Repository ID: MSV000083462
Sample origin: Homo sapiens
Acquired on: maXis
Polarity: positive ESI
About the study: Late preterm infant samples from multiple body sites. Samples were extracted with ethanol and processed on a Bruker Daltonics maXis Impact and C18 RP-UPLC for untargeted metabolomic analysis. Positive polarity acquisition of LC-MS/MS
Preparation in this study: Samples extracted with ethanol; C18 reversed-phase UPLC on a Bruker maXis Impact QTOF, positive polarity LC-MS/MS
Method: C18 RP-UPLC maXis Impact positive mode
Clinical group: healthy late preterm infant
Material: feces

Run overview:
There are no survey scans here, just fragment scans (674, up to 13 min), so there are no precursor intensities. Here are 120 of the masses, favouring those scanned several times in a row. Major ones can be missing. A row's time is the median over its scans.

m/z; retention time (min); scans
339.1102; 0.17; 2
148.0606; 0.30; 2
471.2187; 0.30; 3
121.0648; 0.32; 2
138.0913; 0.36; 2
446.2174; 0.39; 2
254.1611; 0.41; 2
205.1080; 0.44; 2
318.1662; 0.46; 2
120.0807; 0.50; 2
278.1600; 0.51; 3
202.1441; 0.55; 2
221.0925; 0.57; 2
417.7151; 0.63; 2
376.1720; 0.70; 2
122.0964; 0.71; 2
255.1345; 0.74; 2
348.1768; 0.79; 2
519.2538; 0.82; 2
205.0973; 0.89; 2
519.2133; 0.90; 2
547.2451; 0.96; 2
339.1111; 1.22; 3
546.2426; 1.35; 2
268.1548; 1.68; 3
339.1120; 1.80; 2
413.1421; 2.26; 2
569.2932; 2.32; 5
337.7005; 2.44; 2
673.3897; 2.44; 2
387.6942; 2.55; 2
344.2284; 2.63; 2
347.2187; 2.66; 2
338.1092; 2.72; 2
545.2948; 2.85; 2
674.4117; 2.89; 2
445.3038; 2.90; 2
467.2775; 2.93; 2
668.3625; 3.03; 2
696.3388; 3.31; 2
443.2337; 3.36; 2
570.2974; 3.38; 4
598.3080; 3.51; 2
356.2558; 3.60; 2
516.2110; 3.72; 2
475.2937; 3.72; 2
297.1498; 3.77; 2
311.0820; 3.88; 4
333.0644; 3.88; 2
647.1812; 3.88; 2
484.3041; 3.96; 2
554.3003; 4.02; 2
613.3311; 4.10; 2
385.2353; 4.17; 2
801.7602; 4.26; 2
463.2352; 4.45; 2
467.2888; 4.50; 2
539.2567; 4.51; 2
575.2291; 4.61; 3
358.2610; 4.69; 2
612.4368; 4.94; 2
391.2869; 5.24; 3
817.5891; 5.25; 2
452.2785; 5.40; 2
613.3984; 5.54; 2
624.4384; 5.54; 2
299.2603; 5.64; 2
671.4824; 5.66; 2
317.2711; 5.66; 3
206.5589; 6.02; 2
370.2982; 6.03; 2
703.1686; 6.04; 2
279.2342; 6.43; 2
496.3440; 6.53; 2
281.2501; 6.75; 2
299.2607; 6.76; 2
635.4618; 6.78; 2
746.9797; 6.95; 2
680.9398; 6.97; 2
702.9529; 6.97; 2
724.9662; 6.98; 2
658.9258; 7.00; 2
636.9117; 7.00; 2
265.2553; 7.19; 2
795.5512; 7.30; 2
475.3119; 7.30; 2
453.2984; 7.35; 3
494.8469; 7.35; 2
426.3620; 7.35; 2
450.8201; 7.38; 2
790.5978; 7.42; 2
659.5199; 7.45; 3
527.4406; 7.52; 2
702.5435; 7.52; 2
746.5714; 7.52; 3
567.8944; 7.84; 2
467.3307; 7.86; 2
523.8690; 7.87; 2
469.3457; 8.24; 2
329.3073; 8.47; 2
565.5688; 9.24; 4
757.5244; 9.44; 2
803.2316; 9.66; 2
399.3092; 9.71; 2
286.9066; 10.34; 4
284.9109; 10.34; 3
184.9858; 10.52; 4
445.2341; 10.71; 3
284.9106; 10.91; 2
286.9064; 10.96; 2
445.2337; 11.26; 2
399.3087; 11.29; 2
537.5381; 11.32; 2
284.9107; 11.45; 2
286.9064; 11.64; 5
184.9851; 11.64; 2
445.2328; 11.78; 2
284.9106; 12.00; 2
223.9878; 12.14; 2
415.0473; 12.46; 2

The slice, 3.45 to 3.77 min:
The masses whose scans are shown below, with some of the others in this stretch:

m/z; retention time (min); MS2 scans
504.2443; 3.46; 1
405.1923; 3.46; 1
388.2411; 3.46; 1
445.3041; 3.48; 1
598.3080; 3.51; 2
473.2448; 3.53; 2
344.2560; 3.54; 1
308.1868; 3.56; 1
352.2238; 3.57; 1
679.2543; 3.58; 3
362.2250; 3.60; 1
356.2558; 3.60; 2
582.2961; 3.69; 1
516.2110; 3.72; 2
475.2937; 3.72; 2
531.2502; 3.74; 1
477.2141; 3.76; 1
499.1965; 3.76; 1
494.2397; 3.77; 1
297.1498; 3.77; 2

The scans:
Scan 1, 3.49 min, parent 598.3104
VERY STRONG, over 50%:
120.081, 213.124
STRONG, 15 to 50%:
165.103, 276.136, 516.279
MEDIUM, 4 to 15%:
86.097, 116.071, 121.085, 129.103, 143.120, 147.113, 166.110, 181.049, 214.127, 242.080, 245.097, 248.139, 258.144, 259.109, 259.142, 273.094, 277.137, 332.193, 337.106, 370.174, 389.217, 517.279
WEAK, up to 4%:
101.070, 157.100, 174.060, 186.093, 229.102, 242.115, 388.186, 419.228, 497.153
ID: By mass alone: 116.071 C5H10NO2+, 86.097 C5H12N+. Formula: undetermined. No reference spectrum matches.

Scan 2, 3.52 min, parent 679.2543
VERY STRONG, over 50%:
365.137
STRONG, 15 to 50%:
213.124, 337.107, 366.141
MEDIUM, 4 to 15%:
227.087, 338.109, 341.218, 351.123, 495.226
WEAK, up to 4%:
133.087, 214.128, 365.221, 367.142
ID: Best ion formula, uncertain: C38H40NaO10+. This ion alone may not settle the call.
Peak assignments:
  213.124: C13H18NaO+
  227.087: C18H11+

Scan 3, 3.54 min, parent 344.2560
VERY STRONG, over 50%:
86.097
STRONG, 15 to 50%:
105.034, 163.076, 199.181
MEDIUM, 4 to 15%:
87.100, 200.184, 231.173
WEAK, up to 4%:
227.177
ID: Likely formula C17H33N3O4 ([M+H]+, ion C17H34N3O4+).
Chance of each structure for C17H33N3O4 [M+H]+:
  Leu-Leu-Val, CC(C)CC(N)C(=O)NC(CC(C)C)C(=O)NC(C(=O)O)C(C)C (6%)
  Ile-Leu-Val, CCC(C)C(N)C(=O)NC(CC(C)C)C(=O)NC(C(=O)O)C(C)C (3%)
  Leu-Ile-Val, CCC(C)C(NC(=O)C(N)CC(C)C)C(=O)NC(C(=O)O)C(C)C (3%)
  something else (88%)
Peak assignments:
  86.097: C5H12N+
  105.034: C7H5O+
  163.076: C10H11O2+
  199.181: C11H23N2O+ (C6H11NO3 lost)
  231.173: C11H23N2O3+ (C6H11NO lost)

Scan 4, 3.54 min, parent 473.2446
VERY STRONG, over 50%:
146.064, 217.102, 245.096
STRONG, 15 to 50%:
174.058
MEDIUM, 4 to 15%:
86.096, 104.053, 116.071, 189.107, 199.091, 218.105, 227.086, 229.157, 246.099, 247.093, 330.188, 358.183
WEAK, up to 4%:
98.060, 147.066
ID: Likely formula C21H36N4O6S ([M+H]+, ion C21H37N4O6S+).
Chance of each structure for C21H36N4O6S [M+H]+:
  CCC(C)C(NC(=O)C(C)NC(=O)C(CCSC)NC(C)=O)C(=O)N1CCCC1C(=O)O (in silico) (9%)
  CSCCC(NC(C)=O)C(=O)NC(C)C(=O)NC(CC(C)C)C(=O)N1CCCC1C(=O)O (in silico) (5%)
  something else (86%)
Peak assignments:
  86.096: C5H12N+
  104.053: C4H10NS+
  116.071: C5H10NO2+
  146.064: C6H12NOS+
  174.058: C7H12NO2S+
  189.107: C8H17N2OS+
  199.091: C9H15N2OS+
  229.157: C11H21N2O3+
  358.183: C16H28N3O4S+ (C5H9NO2 lost)

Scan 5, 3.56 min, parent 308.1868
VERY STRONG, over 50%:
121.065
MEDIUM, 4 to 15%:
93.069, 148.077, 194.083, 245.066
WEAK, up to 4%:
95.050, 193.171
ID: Likely formula C17H25NO4 ([M+H]+, ion C17H26NO4+).
Chance of each structure for C17H25NO4 [M+H]+:
  CCCCCC(=O)CC(NCCc1ccc(O)cc1)C(=O)O (in silico) (17%)
  something else (83%)
Peak assignments:
  93.069: C7H9+
  121.065: C8H9O+ (C9H17NO3 lost)
  148.077: C9H10NO+ (C8H16O3 lost)
  194.083: C10H12NO3+ (C7H14O lost)

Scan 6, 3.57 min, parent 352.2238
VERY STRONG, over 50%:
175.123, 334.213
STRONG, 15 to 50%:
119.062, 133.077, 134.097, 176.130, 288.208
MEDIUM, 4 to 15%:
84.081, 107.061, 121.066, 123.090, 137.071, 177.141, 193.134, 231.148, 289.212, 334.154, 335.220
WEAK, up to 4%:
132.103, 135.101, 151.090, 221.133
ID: Likely formula C18H29N3O4 ([M+H]+, ion C18H30N3O4+). This scan alone may not settle the call.
Peak assignments:
  84.081: C5H10N+
  107.061: C6H7N2+
  119.062: C7H7N2+
  121.066: C8H9O+
  133.077: C8H9N2+
  134.097: C9H12N+
  137.071: C7H9N2O+
  175.123: C11H15N2+ (C7H15NO4 lost)
  176.130: C8H18NO3+ (C10H12N2O lost)
  177.141: C11H17N2+ (C7H13NO4 lost)
  193.134: C11H17N2O+ (C7H13NO3 lost)
  288.208: C17H26N3O+ (CH2O2 + H2O lost)
  334.213: C18H28N3O3+ (H2O lost)

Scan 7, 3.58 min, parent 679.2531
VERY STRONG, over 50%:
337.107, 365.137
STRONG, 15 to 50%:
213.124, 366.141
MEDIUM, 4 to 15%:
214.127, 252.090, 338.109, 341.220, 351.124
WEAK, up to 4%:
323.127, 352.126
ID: Best ion formula, uncertain: C38H40NaO10+. This ion alone may not settle the call.
Peak assignments:
  213.124: C13H18NaO+

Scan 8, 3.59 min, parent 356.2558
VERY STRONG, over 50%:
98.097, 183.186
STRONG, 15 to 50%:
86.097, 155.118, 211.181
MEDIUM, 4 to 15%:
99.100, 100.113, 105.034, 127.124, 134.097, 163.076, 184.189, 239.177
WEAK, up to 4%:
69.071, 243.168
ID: Best ion formula, uncertain: C18H34N3O4+.
Peak assignments:
  86.097: C5H12N+
  98.097: C6H12N+
  100.113: C6H14N+
  105.034: C7H5O+
  127.124: C7H15N2+
  134.097: C9H12N+
  155.118: C8H15N2O+
  163.076: C10H11O2+
  183.186: C11H23N2+ (C7H11NO4 lost)
  211.181: C12H23N2O+ (C6H11NO3 lost)
  239.177: C13H23N2O2+ (C5H11NO2 lost)

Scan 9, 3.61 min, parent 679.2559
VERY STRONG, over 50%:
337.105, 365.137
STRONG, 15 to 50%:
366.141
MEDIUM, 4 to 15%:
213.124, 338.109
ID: Best ion formula, uncertain: C38H40NaO10+. This ion alone may not settle the call.
Peak assignments:
  213.124: C13H18NaO+

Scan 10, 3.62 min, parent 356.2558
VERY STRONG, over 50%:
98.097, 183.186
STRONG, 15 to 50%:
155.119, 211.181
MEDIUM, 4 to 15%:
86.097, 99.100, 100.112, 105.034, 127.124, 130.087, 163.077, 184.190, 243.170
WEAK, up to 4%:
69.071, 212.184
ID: Best ion formula, uncertain: C18H34N3O4+.
Peak assignments:
  86.097: C5H12N+
  98.097: C6H12N+
  100.112: C6H14N+
  105.034: C7H5O+
  127.124: C7H15N2+
  130.087: C6H12NO2+
  155.119: C8H15N2O+
  163.077: C10H11O2+
  183.186: C11H23N2+ (C7H11NO4 lost)
  211.181: C12H23N2O+ (C6H11NO3 lost)
  243.170: C12H23N2O3+ (C6H11NO lost)

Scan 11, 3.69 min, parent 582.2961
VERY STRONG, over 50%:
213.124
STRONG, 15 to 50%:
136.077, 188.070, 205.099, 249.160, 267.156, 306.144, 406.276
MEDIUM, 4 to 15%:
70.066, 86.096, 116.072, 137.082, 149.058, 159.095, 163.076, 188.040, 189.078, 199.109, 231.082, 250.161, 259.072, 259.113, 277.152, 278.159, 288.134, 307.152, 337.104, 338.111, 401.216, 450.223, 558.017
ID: Likely formula C30H39N5O7 ([M+H]+, ion C30H40N5O7+). This scan alone may not settle the call.
Chance of each structure for C30H39N5O7 [M+H]+:
  CCC(C)C(NC(=O)C(N)Cc1ccc(O)cc1)C(=O)NC(C(=O)NC(Cc1c[nH]c2ccccc12)C(=O)O)C(C)O (in silico) (7%)
  CC(C)CC(NC(=O)C(N)Cc1ccc(O)cc1)C(=O)NC(C(=O)NC(Cc1c[nH]c2ccccc12)C(=O)O)C(C)O (in silico) (5%)
  something else (88%)
Peak assignments:
  70.066: C4H8N+
  86.096: C5H12N+
  116.072: C5H10NO2+
  136.077: C8H10NO+
  149.058: C4H9N2O4+
  163.076: C10H11O2+
  188.070: C11H10NO2+
  199.109: C9H15N2O3+
  205.099: C11H13N2O2+
  213.124: C10H17N2O3+
  231.082: C17H11O+
  259.072: C13H11N2O4+
  259.113: C19H15O+
  267.156: C10H23N2O6+
  277.152: C10H21N4O5+
  337.104: C15H17N2O7+
  338.111: C13H16N5O6+

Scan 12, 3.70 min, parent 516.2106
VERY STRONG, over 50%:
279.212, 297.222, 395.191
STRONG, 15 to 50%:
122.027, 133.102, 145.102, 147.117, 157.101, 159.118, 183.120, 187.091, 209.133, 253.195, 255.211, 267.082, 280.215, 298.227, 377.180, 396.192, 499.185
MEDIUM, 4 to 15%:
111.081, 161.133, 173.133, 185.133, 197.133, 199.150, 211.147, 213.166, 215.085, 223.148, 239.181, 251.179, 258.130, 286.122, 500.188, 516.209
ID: Best ion formula, uncertain: C24H38NO7S2+.
Chance of each structure for C24H37NO7S2 [M+H]+:
  CC(=O)C1C(SCC(N)C(=O)O)CC2C3CC=C4CC(OS(=O)(=O)O)CCC4(C)C3CCC21C (in silico) (15%)
  something else (85%)
Peak assignments:
  111.081: C7H11O+
  122.027: C3H8NO2S+
  133.102: C10H13+
  145.102: C11H13+
  147.117: C11H15+
  157.101: C12H13+
  159.118: C12H15+
  161.133: C12H17+
  173.133: C13H17+
  183.120: C11H19S+
  185.133: C14H17+
  197.133: C15H17+
  209.133: C16H17+
  211.147: C16H19+
  215.085: C17H11+
  223.148: C17H19+
  251.179: C19H23+
  253.195: C19H25+
  255.211: C19H27+
  267.082: C20H11O+
  279.212: C21H27+
  297.222: C21H29O+
  499.185: C24H35O7S2+ (NH3 lost)
  516.209: precursor

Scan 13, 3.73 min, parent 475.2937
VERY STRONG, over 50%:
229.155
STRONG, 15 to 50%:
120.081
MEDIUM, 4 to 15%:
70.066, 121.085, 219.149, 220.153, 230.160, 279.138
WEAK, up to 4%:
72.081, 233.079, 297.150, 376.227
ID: Likely formula C25H38N4O5 ([M+H]+, ion C25H39N4O5+).
Chance of each structure for C25H38N4O5 [M+H]+:
  CCC(C)C(NC(=O)C1CCCN1C(=O)C(Cc1ccccc1)NC(=O)C(N)C(C)C)C(=O)O (in silico) (12%)
  CC(C)CC(NC(=O)C1CCCN1C(=O)C(Cc1ccccc1)NC(=O)C(N)C(C)C)C(=O)O (in silico) (5%)
  something else (83%)
Peak assignments:
  70.066: C4H8N+
  120.081: C8H10N+
  219.149: C13H19N2O+
  229.155: C11H21N2O3+
  279.138: C14H19N2O4+ (C11H20N2O lost)

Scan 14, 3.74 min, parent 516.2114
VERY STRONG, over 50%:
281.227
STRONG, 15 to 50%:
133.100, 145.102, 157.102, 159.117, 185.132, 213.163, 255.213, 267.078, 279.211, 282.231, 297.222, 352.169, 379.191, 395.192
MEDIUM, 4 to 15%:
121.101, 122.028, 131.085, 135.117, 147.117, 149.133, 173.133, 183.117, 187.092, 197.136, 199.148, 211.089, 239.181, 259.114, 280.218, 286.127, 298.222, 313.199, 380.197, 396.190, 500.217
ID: Best ion formula, uncertain: C24H38NO7S2+. This scan alone may not settle the call.
Peak assignments:
  121.101: C9H13+
  122.028: C3H8NO2S+
  131.085: C10H11+
  135.117: C10H15+
  145.102: C11H13+
  147.117: C11H15+
  149.133: C11H17+
  157.102: C12H13+
  159.117: C12H15+
  173.133: C13H17+
  183.117: C14H15+
  185.132: C14H17+
  197.136: C12H21S+
  199.148: C15H19+
  213.163: C16H21+
  239.181: C18H23+
  279.211: C21H27+
  281.227: C21H29+
  297.222: C21H29O+
  298.222: C17H32NOS+
  313.199: C21H29S+
  380.197: C17H34NO4S2+ (C7H4O3 lost)

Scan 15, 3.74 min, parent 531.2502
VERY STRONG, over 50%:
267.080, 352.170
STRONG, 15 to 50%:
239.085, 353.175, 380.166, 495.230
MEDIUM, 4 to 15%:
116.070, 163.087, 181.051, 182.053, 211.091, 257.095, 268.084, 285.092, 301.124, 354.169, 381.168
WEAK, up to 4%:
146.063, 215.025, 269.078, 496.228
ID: Formula only (level 4): C32H32F2N2O3, [M+H]+.
Peak assignments:
  116.070: C5H10NO2+
  163.087: C9H11N2O+
  495.230: C32H29F2N2O+ (2 H2O lost)

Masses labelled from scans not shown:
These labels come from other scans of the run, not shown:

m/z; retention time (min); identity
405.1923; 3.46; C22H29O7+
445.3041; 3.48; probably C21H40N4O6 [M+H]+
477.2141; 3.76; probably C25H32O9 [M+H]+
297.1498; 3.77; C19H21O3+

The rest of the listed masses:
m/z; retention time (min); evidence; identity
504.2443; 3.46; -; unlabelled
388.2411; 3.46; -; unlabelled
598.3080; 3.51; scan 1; unlabelled
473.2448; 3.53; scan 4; probably C21H36N4O6S [M+H]+
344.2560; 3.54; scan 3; probably C17H33N3O4 [M+H]+
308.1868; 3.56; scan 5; probably C17H25NO4 [M+H]+
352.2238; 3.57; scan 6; probably C18H29N3O4 [M+H]+
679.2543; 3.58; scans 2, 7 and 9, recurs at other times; tentatively C38H40NaO10+ (perhaps background, or a peak's tail)
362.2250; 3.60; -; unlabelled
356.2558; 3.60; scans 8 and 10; tentatively C18H34N3O4+
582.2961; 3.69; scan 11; probably C30H39N5O7 [M+H]+
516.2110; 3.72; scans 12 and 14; tentatively C24H38NO7S2+
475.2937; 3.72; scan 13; probably C25H38N4O5 [M+H]+
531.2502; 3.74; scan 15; probably C32H32F2N2O3 [M+H]+
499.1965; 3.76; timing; probably [M+Na]+ of the molecule that gives 477.2141 (C25H32O9)
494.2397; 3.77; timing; probably [M+NH4]+ of the molecule that gives 477.2141 (C25H32O9)

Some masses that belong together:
- At 3.76 min, 3 masses probably come from one molecule, C25H32O9: 477.2141 [M+H]+, 499.1965 [M+Na]+ and 494.2397 [M+NH4]+.